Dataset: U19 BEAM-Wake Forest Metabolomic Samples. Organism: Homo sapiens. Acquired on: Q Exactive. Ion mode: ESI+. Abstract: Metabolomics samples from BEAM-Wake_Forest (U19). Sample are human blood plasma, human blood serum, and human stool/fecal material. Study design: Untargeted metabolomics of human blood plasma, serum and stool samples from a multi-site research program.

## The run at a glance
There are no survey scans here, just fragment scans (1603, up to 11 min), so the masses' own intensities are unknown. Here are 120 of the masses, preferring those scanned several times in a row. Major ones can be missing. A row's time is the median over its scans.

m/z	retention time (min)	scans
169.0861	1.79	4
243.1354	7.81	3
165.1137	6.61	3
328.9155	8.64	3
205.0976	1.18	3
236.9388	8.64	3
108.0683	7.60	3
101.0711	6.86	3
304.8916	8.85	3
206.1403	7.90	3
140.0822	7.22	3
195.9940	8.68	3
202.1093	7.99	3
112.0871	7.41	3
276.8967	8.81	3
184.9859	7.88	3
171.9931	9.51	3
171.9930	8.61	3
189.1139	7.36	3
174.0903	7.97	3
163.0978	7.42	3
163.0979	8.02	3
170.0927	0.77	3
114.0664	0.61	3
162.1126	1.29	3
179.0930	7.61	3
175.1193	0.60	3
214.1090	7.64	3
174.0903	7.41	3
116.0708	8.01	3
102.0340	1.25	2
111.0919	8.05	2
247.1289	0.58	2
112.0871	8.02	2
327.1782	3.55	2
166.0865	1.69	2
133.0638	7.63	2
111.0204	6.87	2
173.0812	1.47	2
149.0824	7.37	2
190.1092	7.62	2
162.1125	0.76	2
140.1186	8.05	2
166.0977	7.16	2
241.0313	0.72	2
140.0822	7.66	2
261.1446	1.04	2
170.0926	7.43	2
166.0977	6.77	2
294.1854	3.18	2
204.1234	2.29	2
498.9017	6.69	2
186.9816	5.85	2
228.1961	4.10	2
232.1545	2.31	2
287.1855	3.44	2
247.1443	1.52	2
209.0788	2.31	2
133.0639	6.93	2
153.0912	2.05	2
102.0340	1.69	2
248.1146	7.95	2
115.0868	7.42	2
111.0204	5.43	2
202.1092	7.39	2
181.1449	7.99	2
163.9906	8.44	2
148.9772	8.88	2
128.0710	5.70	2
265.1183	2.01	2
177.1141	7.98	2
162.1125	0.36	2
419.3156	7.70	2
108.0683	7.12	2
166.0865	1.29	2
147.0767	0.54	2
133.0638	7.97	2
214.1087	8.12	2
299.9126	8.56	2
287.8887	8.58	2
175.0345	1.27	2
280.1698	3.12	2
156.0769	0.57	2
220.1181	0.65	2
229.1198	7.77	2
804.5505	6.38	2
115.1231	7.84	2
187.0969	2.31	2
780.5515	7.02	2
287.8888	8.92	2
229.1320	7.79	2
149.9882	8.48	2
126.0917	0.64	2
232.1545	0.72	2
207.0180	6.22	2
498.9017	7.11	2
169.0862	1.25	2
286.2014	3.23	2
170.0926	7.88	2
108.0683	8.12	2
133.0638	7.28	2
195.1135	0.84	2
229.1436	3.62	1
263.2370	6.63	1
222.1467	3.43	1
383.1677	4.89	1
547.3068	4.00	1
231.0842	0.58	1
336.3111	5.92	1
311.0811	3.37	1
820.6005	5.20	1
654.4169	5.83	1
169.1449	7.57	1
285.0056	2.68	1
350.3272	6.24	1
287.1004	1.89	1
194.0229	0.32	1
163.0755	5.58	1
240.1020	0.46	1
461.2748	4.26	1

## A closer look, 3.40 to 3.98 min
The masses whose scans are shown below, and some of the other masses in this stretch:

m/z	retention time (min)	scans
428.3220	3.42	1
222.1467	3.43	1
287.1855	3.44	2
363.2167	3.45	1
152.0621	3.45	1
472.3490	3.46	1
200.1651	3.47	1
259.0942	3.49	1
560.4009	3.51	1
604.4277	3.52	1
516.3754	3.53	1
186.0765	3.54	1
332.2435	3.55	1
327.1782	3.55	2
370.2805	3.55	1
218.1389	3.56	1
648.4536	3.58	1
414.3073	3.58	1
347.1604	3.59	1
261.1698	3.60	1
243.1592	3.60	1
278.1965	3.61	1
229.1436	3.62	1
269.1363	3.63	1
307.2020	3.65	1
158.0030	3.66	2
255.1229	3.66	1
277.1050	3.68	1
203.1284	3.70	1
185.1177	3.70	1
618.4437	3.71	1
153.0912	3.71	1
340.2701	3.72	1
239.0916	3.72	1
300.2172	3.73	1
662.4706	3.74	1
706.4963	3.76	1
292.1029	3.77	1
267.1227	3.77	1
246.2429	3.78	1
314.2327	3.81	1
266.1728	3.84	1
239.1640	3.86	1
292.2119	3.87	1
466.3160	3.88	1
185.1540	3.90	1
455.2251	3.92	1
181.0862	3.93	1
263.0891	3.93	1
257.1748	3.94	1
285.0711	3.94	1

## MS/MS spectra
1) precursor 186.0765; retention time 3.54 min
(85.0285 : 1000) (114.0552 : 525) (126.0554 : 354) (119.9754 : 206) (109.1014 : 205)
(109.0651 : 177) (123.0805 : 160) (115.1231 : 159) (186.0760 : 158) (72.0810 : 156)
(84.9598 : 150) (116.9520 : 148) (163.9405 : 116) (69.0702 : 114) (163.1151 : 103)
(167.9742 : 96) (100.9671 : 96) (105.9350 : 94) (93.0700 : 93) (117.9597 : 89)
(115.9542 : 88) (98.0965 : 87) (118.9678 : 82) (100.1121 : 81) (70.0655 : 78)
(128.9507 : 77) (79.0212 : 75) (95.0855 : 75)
Ion formula probably C8H12NO4+. This spectrum alone may not be enough to confirm it. Confidence 0.57.
Peak assignments: 69.0702 C5H9+ | 70.0655 C4H8N+ | 72.0810 C4H10N+ | 85.0285 C4H5O2+ | 93.0700 C7H9+ (loss of CH3NO4) | 95.0855 C7H11+ (loss of CHNO4) | 98.0965 C6H12N+ (loss of C2O4) | 109.0651 C7H9O+ (loss of CH3NO3) | 114.0552 C5H8NO2+ (loss of C3H4O2) | 126.0554 C6H8NO2+ (loss of C2H4O2) | 186.0760 precursor

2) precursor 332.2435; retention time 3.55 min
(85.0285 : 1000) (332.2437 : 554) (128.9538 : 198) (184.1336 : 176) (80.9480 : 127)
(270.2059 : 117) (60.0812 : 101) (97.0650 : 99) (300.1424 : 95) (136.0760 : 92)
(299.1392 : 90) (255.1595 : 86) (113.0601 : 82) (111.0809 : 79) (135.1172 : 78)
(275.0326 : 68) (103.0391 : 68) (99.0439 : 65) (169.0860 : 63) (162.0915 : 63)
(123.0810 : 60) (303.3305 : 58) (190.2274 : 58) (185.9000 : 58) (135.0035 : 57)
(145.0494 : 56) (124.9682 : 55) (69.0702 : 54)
CAR 10:0;O, C17H33NO5, [M+H]+; acylcarnitine by its class-specific fragments.
Peak assignments: 60.0812 C3H10N+ | 69.0702 C5H9+ | 85.0285 C4H5O2+ | 97.0650 C6H9O+ | 99.0439 C5H7O2+ | 103.0391 C4H7O3+ | 111.0809 C7H11O+ | 113.0601 C6H9O2+ | 123.0810 C8H11O+ | 135.1172 C10H15+ | 136.0760 C8H10NO+ | 145.0494 C6H9O4+ | 162.0915 C10H12NO+ | 169.0860 C9H13O3+ | 184.1336 C10H18NO2+ | 255.1595 C14H23O4+ | 270.2059 C15H28NO3+ (loss of C2H6O2) | 332.2437 precursor

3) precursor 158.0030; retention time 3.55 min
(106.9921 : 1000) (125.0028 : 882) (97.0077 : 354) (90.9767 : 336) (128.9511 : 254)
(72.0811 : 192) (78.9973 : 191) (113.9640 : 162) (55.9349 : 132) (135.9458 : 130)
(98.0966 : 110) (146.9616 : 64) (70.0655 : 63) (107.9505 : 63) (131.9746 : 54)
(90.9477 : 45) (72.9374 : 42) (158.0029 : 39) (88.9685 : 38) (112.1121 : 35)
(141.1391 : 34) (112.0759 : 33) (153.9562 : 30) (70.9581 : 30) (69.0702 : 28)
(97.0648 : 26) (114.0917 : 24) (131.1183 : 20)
No confident match or formula.

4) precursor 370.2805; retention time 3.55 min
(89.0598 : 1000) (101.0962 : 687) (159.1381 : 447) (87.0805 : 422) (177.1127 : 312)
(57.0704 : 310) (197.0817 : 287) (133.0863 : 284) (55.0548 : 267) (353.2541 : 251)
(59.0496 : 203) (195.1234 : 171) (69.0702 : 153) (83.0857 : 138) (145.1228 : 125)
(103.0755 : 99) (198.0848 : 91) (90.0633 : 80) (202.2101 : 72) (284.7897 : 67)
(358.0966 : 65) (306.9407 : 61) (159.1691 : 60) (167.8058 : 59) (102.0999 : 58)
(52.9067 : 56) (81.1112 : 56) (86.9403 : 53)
Ion C17H40NO7+, likely [M+NH4]+ of C17H36O7; structure open. Confidence 0.98. Class: Organooxygen compounds.
Peak assignments: 55.0548 C4H7+ | 57.0704 C4H9+ | 59.0496 C3H7O+ | 69.0702 C5H9+ | 83.0857 C6H11+ | 87.0805 C5H11O+ | 89.0598 C4H9O2+ | 101.0962 C6H13O+ | 103.0755 C5H11O2+ | 133.0863 C6H13O3+ | 145.1228 C8H17O2+ | 159.1381 C9H19O2+ | 177.1127 C8H17O4+ | 195.1234 C8H19O5+ | 353.2541 C17H37O7+ (loss of NH3)

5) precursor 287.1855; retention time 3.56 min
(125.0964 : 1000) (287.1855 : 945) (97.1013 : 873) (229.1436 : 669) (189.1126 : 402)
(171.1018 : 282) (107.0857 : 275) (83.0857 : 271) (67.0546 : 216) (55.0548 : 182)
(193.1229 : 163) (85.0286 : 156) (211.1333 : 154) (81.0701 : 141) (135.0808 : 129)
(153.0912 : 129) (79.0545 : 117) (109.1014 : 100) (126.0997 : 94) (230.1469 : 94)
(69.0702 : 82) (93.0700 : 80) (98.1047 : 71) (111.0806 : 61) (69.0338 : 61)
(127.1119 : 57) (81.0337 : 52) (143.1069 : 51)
Ion formula probably C15H27O5+. Confidence 0.76.
Peak assignments: 55.0548 C4H7+ | 67.0546 C5H7+ | 69.0338 C4H5O+ | 69.0702 C5H9+ | 79.0545 C6H7+ | 81.0337 C5H5O+ | 81.0701 C6H9+ | 83.0857 C6H11+ | 85.0286 C4H5O2+ | 93.0700 C7H9+ | 97.1013 C7H13+ | 107.0857 C8H11+ | 109.1014 C8H13+ | 111.0806 C7H11O+ | 125.0964 C8H13O+ | 127.1119 C8H15O+ | 135.0808 C9H11O+ | 143.1069 C8H15O2+ | 153.0912 C9H13O2+ | 171.1018 C9H15O3+ | 189.1126 C9H17O4+ (loss of C6H10O) | 193.1229 C12H17O2+ | 211.1333 C12H19O3+ (loss of C3H8O2) | 229.1436 C12H21O4+ (loss of C3H6O) | 287.1855 precursor

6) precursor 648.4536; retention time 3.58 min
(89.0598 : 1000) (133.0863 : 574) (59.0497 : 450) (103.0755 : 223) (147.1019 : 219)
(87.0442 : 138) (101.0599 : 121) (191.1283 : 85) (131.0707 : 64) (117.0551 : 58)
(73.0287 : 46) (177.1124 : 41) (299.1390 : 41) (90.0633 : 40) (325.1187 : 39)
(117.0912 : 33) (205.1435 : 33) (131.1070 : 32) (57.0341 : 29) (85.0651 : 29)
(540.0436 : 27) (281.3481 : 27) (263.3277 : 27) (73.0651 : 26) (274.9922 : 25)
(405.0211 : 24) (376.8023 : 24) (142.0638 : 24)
Ion C30H66NO13+, likely [M+NH4]+ of C30H62O13; structure open. Confidence 0.85. Class: Organooxygen compounds.
Peak assignments: 59.0497 C3H7O+ | 73.0287 C3H5O2+ | 87.0442 C4H7O2+ | 89.0598 C4H9O2+ | 101.0599 C5H9O2+ | 103.0755 C5H11O2+ | 117.0551 C5H9O3+ | 131.0707 C6H11O3+ | 133.0863 C6H13O3+ | 147.1019 C7H15O3+ | 177.1124 C8H17O4+ | 191.1283 C9H19O4+

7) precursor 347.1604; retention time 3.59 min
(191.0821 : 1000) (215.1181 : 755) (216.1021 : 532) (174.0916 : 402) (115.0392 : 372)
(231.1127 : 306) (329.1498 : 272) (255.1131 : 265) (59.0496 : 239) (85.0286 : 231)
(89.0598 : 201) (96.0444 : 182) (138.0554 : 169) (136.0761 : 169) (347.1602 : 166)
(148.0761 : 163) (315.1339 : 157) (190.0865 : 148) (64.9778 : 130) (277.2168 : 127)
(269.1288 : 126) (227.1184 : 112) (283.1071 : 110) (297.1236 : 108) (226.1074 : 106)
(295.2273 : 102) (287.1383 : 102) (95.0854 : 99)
Ion C18H23N2O5+, likely [M+H]+ of C18H22N2O5; structure open. This scan alone may not settle the call. Confidence 0.71.
Peak assignments: 59.0496 C3H7O+ | 85.0286 C4H5O2+ | 95.0854 C7H11+ | 96.0444 C5H6NO+ | 115.0392 C5H7O3+ | 136.0761 C8H10NO+ | 138.0554 C7H8NO2+ | 148.0761 C9H10NO+ | 174.0916 C11H12NO+ | 190.0865 C11H12NO2+ | 191.0821 C10H11N2O2+ | 215.1181 C13H15N2O+ | 216.1021 C13H14NO2+ | 226.1074 C11H16NO4+ | 227.1184 C14H15N2O+ | 231.1127 C13H15N2O2+ | 255.1131 C15H15N2O2+ (loss of C3H8O3) | 269.1288 C16H17N2O2+ (loss of C2H6O3) | 297.1236 C17H17N2O3+ | 315.1339 C17H19N2O4+ (loss of CH4O) | 329.1498 C18H21N2O4+ (loss of H2O) | 347.1602 precursor

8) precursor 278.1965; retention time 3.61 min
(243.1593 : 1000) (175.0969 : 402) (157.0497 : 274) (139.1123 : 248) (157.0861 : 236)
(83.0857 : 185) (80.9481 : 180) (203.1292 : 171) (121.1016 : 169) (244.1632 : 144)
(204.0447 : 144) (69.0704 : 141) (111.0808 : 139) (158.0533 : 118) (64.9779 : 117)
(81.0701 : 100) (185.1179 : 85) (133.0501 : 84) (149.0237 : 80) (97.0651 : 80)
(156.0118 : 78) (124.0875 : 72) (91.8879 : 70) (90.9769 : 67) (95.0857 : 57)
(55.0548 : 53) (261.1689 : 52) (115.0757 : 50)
Ion formula probably C13H28NO5+. This ion alone may not settle the call. Confidence 0.79.
Peak assignments: 55.0548 C4H7+ | 69.0704 C5H9+ | 81.0701 C6H9+ | 83.0857 C6H11+ | 95.0857 C7H11+ | 97.0651 C6H9O+ | 111.0808 C7H11O+ | 115.0757 C6H11O2+ | 121.1016 C9H13+ | 133.0501 C5H9O4+ | 139.1123 C9H15O+ | 175.0969 C8H15O4+ | 185.1179 C10H17O3+ | 243.1593 C13H23O4+ (loss of H2O + NH3)

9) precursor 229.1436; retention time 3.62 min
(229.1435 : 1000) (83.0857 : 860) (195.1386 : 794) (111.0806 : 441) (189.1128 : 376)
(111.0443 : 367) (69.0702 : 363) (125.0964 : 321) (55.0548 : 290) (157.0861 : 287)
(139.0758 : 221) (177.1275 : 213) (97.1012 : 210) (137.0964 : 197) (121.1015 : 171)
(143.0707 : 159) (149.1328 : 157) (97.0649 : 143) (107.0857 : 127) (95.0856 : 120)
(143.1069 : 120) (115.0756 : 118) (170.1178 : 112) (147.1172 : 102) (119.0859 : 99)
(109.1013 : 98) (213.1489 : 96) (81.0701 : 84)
Ion formula C12H21O4+; adduct and structure open. Confidence 0.91.
Peak assignments: 55.0548 C4H7+ | 69.0702 C5H9+ | 81.0701 C6H9+ | 83.0857 C6H11+ | 95.0856 C7H11+ | 97.0649 C6H9O+ | 97.1012 C7H13+ | 107.0857 C8H11+ | 109.1013 C8H13+ | 111.0443 C6H7O2+ | 111.0806 C7H11O+ | 115.0756 C6H11O2+ | 119.0859 C9H11+ | 121.1015 C9H13+ | 125.0964 C8H13O+ | 137.0964 C9H13O+ (loss of C3H8O3) | 139.0758 C8H11O2+ (loss of C4H10O2) | 143.0707 C7H11O3+ (loss of C5H10O) | 143.1069 C8H15O2+ (loss of C4H6O2) | 147.1172 C11H15+ | 149.1328 C11H17+ (loss of CH4O4) | 157.0861 C8H13O3+ (loss of C4H8O) | 189.1128 C9H17O4+ (loss of C3H4) | 229.1435 precursor

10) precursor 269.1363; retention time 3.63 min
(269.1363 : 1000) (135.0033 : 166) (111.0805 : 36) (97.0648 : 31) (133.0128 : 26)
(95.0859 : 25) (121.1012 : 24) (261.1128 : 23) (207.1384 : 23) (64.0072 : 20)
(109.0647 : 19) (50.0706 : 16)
Ion formula C12H22NaO5+; adduct and structure open. This ion alone may not settle the call.

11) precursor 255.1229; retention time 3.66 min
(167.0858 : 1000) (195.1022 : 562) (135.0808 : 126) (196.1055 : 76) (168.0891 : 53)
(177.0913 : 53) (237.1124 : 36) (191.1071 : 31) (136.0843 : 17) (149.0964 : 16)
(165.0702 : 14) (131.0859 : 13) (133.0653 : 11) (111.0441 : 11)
Ion formula C13H19O5+; adduct and structure open.

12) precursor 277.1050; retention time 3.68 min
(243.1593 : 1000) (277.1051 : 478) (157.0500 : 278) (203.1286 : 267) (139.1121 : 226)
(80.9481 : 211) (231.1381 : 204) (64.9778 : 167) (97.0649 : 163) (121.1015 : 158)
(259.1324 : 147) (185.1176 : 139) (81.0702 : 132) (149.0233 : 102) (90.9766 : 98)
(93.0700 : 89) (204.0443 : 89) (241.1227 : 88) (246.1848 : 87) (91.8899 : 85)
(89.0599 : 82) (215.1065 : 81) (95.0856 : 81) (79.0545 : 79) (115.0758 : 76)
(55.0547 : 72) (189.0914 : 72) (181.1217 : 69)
Ion formula C13H18NaO5+; adduct and structure open. This ion alone may not settle the call. Much of the strong signal is not assigned to this ion.

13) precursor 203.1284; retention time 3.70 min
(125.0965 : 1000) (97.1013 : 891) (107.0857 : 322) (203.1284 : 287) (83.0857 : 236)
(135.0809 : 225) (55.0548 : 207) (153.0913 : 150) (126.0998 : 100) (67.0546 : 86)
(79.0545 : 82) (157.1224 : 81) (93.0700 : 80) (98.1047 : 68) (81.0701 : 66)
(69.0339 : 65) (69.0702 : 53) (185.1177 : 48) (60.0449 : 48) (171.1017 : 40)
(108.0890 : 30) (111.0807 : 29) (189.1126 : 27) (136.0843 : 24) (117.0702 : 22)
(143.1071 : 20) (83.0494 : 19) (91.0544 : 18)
Ion formula C10H19O4+; adduct and structure open. Confidence 1.00.
Peak assignments: 55.0548 C4H7+ | 67.0546 C5H7+ | 69.0339 C4H5O+ | 69.0702 C5H9+ | 79.0545 C6H7+ | 81.0701 C6H9+ | 83.0857 C6H11+ | 93.0700 C7H9+ | 97.1013 C7H13+ | 107.0857 C8H11+ | 125.0965 C8H13O+ (loss of C2H6O3) | 135.0809 C9H11O+ | 153.0913 C9H13O2+ | 157.1224 C9H17O2+ (loss of CH2O2) | 171.1017 C9H15O3+ (loss of CH4O) | 185.1177 C10H17O3+ (loss of H2O) | 203.1284 precursor

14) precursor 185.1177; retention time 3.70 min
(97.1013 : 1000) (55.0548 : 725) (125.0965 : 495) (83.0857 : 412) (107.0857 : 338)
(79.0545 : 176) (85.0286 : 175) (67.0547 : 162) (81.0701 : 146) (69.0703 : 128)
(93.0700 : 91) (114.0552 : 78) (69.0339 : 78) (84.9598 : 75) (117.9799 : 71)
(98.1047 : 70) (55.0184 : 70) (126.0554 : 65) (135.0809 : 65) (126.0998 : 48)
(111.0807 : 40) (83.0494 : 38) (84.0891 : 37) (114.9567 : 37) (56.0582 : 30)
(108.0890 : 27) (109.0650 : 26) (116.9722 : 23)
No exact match. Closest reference: Azelaic acid, O=C(O)CCCCCCCC(=O)O ([M+H-H2O]+ 171.1016), shifted by +14.0157 (+CH2). 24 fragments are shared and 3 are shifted. Ion formula C10H17O3+. Suggests one more CH2 (methylated form or homolog). The link is tentative.
Peak assignments: 55.0184 C3H3O+ | 55.0548 C4H7+ | 67.0547 C5H7+ | 69.0339 C4H5O+ | 69.0703 C5H9+ | 79.0545 C6H7+ | 81.0701 C6H9+ | 83.0494 C5H7O+ | 83.0857 C6H11+ | 93.0700 C7H9+ (loss of C3H8O3) | 97.1013 C7H13+ (loss of C3H4O3) | 107.0857 C8H11+ (loss of C2H6O3) | 109.0650 C7H9O+ (loss of C3H8O2) | 111.0807 C7H11O+ (loss of C3H6O2) | 125.0965 C8H13O+ (loss of C2H4O2) | 135.0809 C9H11O+

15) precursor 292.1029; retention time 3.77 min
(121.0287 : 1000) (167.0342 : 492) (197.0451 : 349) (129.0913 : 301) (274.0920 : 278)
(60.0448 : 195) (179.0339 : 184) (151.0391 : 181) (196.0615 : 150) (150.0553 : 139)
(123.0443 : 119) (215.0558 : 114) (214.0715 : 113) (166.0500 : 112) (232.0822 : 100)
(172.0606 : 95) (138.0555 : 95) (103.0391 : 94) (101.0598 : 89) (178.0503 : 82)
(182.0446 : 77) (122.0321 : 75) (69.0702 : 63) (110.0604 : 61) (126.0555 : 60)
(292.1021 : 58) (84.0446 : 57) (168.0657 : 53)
Ion formula C11H18NO8+; adduct and structure open. Confidence 1.00.
Peak assignments: 60.0448 C2H6NO+ | 69.0702 C5H9+ | 84.0446 C4H6NO+ | 101.0598 C5H9O2+ | 103.0391 C4H7O3+ | 110.0604 C6H8NO+ | 121.0287 C7H5O2+ | 123.0443 C7H7O2+ | 126.0555 C6H8NO2+ | 129.0913 C7H13O2+ | 138.0555 C7H8NO2+ | 150.0553 C8H8NO2+ | 151.0391 C8H7O3+ | 166.0500 C8H8NO3+ | 167.0342 C8H7O4+ | 168.0657 C8H10NO3+ | 172.0606 C7H10NO4+ | 178.0503 C9H8NO3+ | 179.0339 C9H7O4+ | 182.0446 C8H8NO4+ | 196.0615 C9H10NO4+ | 197.0451 C9H9O5+ | 214.0715 C9H12NO5+ (loss of C2H6O3) | 215.0558 C9H11O6+ (loss of C2H7NO2) | 232.0822 C9H14NO6+ (loss of C2H4O2) | 274.0920 C11H16NO7+ (loss of H2O) | 292.1021 precursor

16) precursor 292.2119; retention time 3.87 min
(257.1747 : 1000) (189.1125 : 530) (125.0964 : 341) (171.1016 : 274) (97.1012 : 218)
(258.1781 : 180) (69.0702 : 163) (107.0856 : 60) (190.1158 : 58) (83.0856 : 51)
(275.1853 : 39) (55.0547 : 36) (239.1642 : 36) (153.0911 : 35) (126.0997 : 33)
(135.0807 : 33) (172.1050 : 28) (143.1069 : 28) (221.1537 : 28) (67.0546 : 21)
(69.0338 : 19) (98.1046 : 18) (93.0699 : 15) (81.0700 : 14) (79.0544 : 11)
[M+NH4]+ of C14H26O5; best candidate, uncertain: neopentyl glycol azelate, CC(C)(CO)COC(=O)CCCCCCCC(=O)O. Confidence 0.54. Class: Hydroxy acids and derivatives.
Chance of each structure for C14H26O5 [M+NH4]+: neopentyl glycol azelate, CC(C)(CO)COC(=O)CCCCCCCC(=O)O: 0.54 | 9-(5-hydroxypentoxy)-9-oxononanoic acid, O=C(O)CCCCCCCC(=O)OCCCCCO: 0.04 | none of these: 0.42
Peak assignments: 69.0702 C5H9+ | 83.0856 C6H11+ | 97.1012 C7H13+ | 107.0856 C8H11+ | 125.0964 C8H13O+ | 189.1125 C9H17O4+ | 257.1747 C14H25O4+ (loss of H2O + NH3)

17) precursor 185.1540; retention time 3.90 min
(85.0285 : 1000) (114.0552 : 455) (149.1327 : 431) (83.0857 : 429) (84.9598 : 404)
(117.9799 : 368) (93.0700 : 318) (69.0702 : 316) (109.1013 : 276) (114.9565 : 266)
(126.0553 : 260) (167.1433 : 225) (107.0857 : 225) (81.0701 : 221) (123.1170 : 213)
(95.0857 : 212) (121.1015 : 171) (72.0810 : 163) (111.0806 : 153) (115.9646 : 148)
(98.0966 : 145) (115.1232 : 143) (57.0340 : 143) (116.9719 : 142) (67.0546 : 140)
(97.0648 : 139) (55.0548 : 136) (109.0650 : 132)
Ion C11H21O2+, likely [M+H]+ of C11H20O2; structure open. Confidence 0.97.
Peak assignments: 55.0548 C4H7+ | 57.0340 C3H5O+ | 67.0546 C5H7+ | 69.0702 C5H9+ | 81.0701 C6H9+ | 83.0857 C6H11+ | 85.0285 C4H5O2+ | 93.0700 C7H9+ | 95.0857 C7H11+ (loss of C4H10O2) | 97.0648 C6H9O+ (loss of C5H12O) | 107.0857 C8H11+ | 109.1013 C8H13+ (loss of C3H8O2) | 111.0806 C7H11O+ (loss of C4H10O) | 121.1015 C9H13+ | 123.1170 C9H15+ (loss of C2H6O2) | 149.1327 C11H17+ (loss of 2 H2O) | 167.1433 C11H19O+ (loss of H2O)

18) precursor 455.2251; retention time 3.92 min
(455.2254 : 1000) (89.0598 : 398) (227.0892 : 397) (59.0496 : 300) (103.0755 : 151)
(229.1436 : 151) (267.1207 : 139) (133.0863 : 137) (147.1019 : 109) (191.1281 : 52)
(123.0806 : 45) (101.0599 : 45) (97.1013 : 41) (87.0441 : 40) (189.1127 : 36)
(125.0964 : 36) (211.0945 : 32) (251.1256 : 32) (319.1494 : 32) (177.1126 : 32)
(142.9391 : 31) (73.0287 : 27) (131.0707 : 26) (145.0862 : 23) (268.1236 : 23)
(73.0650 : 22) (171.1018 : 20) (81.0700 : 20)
Ion C21H36NaO9+, likely [M+Na]+ of C21H36O9; structure open. Confidence 0.97.
Peak assignments: 59.0496 C3H7O+ | 73.0287 C3H5O2+ | 73.0650 C4H9O+ | 81.0700 C6H9+ | 87.0441 C4H7O2+ | 89.0598 C4H9O2+ | 97.1013 C7H13+ | 101.0599 C5H9O2+ | 103.0755 C5H11O2+ | 123.0806 C8H11O+ | 125.0964 C8H13O+ | 131.0707 C6H11O3+ | 133.0863 C6H13O3+ | 145.0862 C7H13O3+ | 147.1019 C7H15O3+ | 171.1018 C9H15O3+ | 177.1126 C8H17O4+ | 189.1127 C9H17O4+ | 191.1281 C9H19O4+ | 211.0945 C9H16NaO4+ | 227.0892 C9H16NaO5+ | 229.1436 C12H21O4+ | 251.1256 C12H20NaO4+ | 267.1207 C12H20NaO5+ | 455.2254 precursor

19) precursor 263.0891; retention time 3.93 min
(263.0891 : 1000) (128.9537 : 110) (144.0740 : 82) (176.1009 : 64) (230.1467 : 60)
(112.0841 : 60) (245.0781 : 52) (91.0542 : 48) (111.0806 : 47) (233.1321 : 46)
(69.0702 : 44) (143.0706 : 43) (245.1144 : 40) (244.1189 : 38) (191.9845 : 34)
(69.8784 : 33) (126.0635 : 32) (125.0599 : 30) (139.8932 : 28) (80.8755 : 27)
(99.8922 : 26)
Ion formula probably C12H16NaO5+. This scan alone may not settle the call.

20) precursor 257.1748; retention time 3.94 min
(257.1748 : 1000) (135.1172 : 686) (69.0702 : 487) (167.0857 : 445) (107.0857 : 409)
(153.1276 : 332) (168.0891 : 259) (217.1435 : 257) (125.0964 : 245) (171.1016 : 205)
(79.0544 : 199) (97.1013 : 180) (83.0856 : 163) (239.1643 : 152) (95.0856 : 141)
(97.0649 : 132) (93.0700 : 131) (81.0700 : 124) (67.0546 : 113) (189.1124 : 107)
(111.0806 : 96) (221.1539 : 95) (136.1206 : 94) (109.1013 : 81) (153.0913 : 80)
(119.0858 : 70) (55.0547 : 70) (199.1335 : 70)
Comes out with scan 16, and together they fit one molecule, C14H26O5, as [M+NH4]+ there and [M+H-H2O]+ here. So this ion is probably C14H25O4+.
Peak assignments: 55.0547 C4H7+ | 67.0546 C5H7+ | 69.0702 C5H9+ | 79.0544 C6H7+ | 81.0700 C6H9+ | 83.0856 C6H11+ | 93.0700 C7H9+ | 95.0856 C7H11+ | 97.0649 C6H9O+ | 97.1013 C7H13+ | 107.0857 C8H11+ | 109.1013 C8H13+ | 111.0806 C7H11O+ | 119.0858 C9H11+ | 125.0964 C8H13O+ | 135.1172 C10H15+ | 153.0913 C9H13O2+ | 153.1276 C10H17O+ | 171.1016 C9H15O3+ (loss of C5H10O) | 189.1124 C9H17O4+ (loss of C5H8) | 199.1335 C11H19O3+ (loss of C3H6O) | 217.1435 C11H21O4+ (loss of C3H4) | 221.1539 C14H21O2+ (loss of 2 H2O) | 239.1643 C14H23O3+ (loss of H2O) | 257.1748 precursor

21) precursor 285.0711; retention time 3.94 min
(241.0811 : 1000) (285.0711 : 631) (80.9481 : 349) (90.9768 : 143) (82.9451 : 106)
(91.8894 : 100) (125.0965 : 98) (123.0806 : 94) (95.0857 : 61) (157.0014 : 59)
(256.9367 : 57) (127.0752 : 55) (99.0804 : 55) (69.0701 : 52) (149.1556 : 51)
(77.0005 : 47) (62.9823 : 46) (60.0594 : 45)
Losses from the precursor: CO2 to 241.0811. Low-mass fragments fit 127.0752 C7H11O2+, 99.0804 C6H11O+, 69.0701 C5H9+.

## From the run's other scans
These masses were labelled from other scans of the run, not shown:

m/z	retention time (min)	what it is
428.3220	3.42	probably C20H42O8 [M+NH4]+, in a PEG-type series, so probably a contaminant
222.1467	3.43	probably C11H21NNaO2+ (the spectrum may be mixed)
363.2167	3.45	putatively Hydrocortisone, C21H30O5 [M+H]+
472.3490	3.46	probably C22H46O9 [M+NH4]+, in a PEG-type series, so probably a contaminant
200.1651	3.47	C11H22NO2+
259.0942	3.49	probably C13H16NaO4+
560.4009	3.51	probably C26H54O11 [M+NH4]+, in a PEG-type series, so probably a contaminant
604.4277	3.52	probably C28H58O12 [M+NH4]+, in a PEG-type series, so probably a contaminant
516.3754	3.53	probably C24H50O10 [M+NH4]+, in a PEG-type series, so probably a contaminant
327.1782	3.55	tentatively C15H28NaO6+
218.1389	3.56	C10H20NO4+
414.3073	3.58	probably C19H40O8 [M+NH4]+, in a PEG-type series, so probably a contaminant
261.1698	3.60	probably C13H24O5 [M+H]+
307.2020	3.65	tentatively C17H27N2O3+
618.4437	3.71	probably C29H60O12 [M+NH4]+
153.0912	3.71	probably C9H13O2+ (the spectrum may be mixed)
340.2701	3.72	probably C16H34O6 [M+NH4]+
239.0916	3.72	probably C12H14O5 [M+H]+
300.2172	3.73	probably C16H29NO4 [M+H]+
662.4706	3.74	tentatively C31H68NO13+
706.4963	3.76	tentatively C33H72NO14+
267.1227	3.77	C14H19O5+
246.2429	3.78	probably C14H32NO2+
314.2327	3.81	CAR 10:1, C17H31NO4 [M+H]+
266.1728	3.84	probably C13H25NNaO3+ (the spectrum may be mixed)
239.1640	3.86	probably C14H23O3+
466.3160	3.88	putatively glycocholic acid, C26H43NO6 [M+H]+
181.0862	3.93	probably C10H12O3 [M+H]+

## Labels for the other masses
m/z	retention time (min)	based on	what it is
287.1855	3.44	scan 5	tentatively C15H27O5+
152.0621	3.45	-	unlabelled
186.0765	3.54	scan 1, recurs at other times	tentatively C8H12NO4+ (perhaps background, or a peak's tail)
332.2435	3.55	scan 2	CAR 10:0;O, C17H33NO5 [M+H]+
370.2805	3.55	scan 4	probably C17H36O7 [M+NH4]+, in a PEG-type series, so probably a contaminant
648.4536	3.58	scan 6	probably C30H62O13 [M+NH4]+, in a PEG-type series, so probably a contaminant
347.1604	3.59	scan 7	probably C18H22N2O5 [M+H]+
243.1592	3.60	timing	probably [M+H-H2O]+ of the molecule that gives 261.1698 (C13H24O5)
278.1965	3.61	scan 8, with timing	probably [M+NH4]+ of the molecule that gives 261.1698 (C13H24O5)
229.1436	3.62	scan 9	C12H21O4+
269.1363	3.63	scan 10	probably C12H22NaO5+
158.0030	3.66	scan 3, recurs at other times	unlabelled (perhaps background, or a peak's tail)
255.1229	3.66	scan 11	probably C13H19O5+
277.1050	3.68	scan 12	probably C13H18NaO5+ (the spectrum may be mixed)
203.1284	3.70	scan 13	C10H19O4+
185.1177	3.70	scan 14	C10H17O3+
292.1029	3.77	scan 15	C11H18NO8+
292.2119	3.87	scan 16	tentatively neopentyl glycol azelate, C14H26O5 [M+NH4]+, usually a lab contaminant
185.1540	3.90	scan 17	probably C11H20O2 [M+H]+
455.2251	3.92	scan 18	probably C21H36O9 [M+Na]+
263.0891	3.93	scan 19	tentatively C12H16NaO5+
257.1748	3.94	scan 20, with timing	probably [M+H-H2O]+ of the molecule that gives 292.2119 (tentatively neopentyl glycol azelate), usually a lab contaminant
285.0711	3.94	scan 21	unlabelled

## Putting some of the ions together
- At 3.60 min, 3 masses probably come from one molecule, C13H24O5: 261.1698 [M+H]+, 278.1965 [M+NH4]+ and 243.1592 [M+H-H2O]+.
- At 3.87 min, 2 masses probably come from one molecule, tentatively neopentyl glycol azelate (C14H26O5), usually a lab contaminant: 292.2119 [M+NH4]+ and 257.1748 [M+H-H2O]+.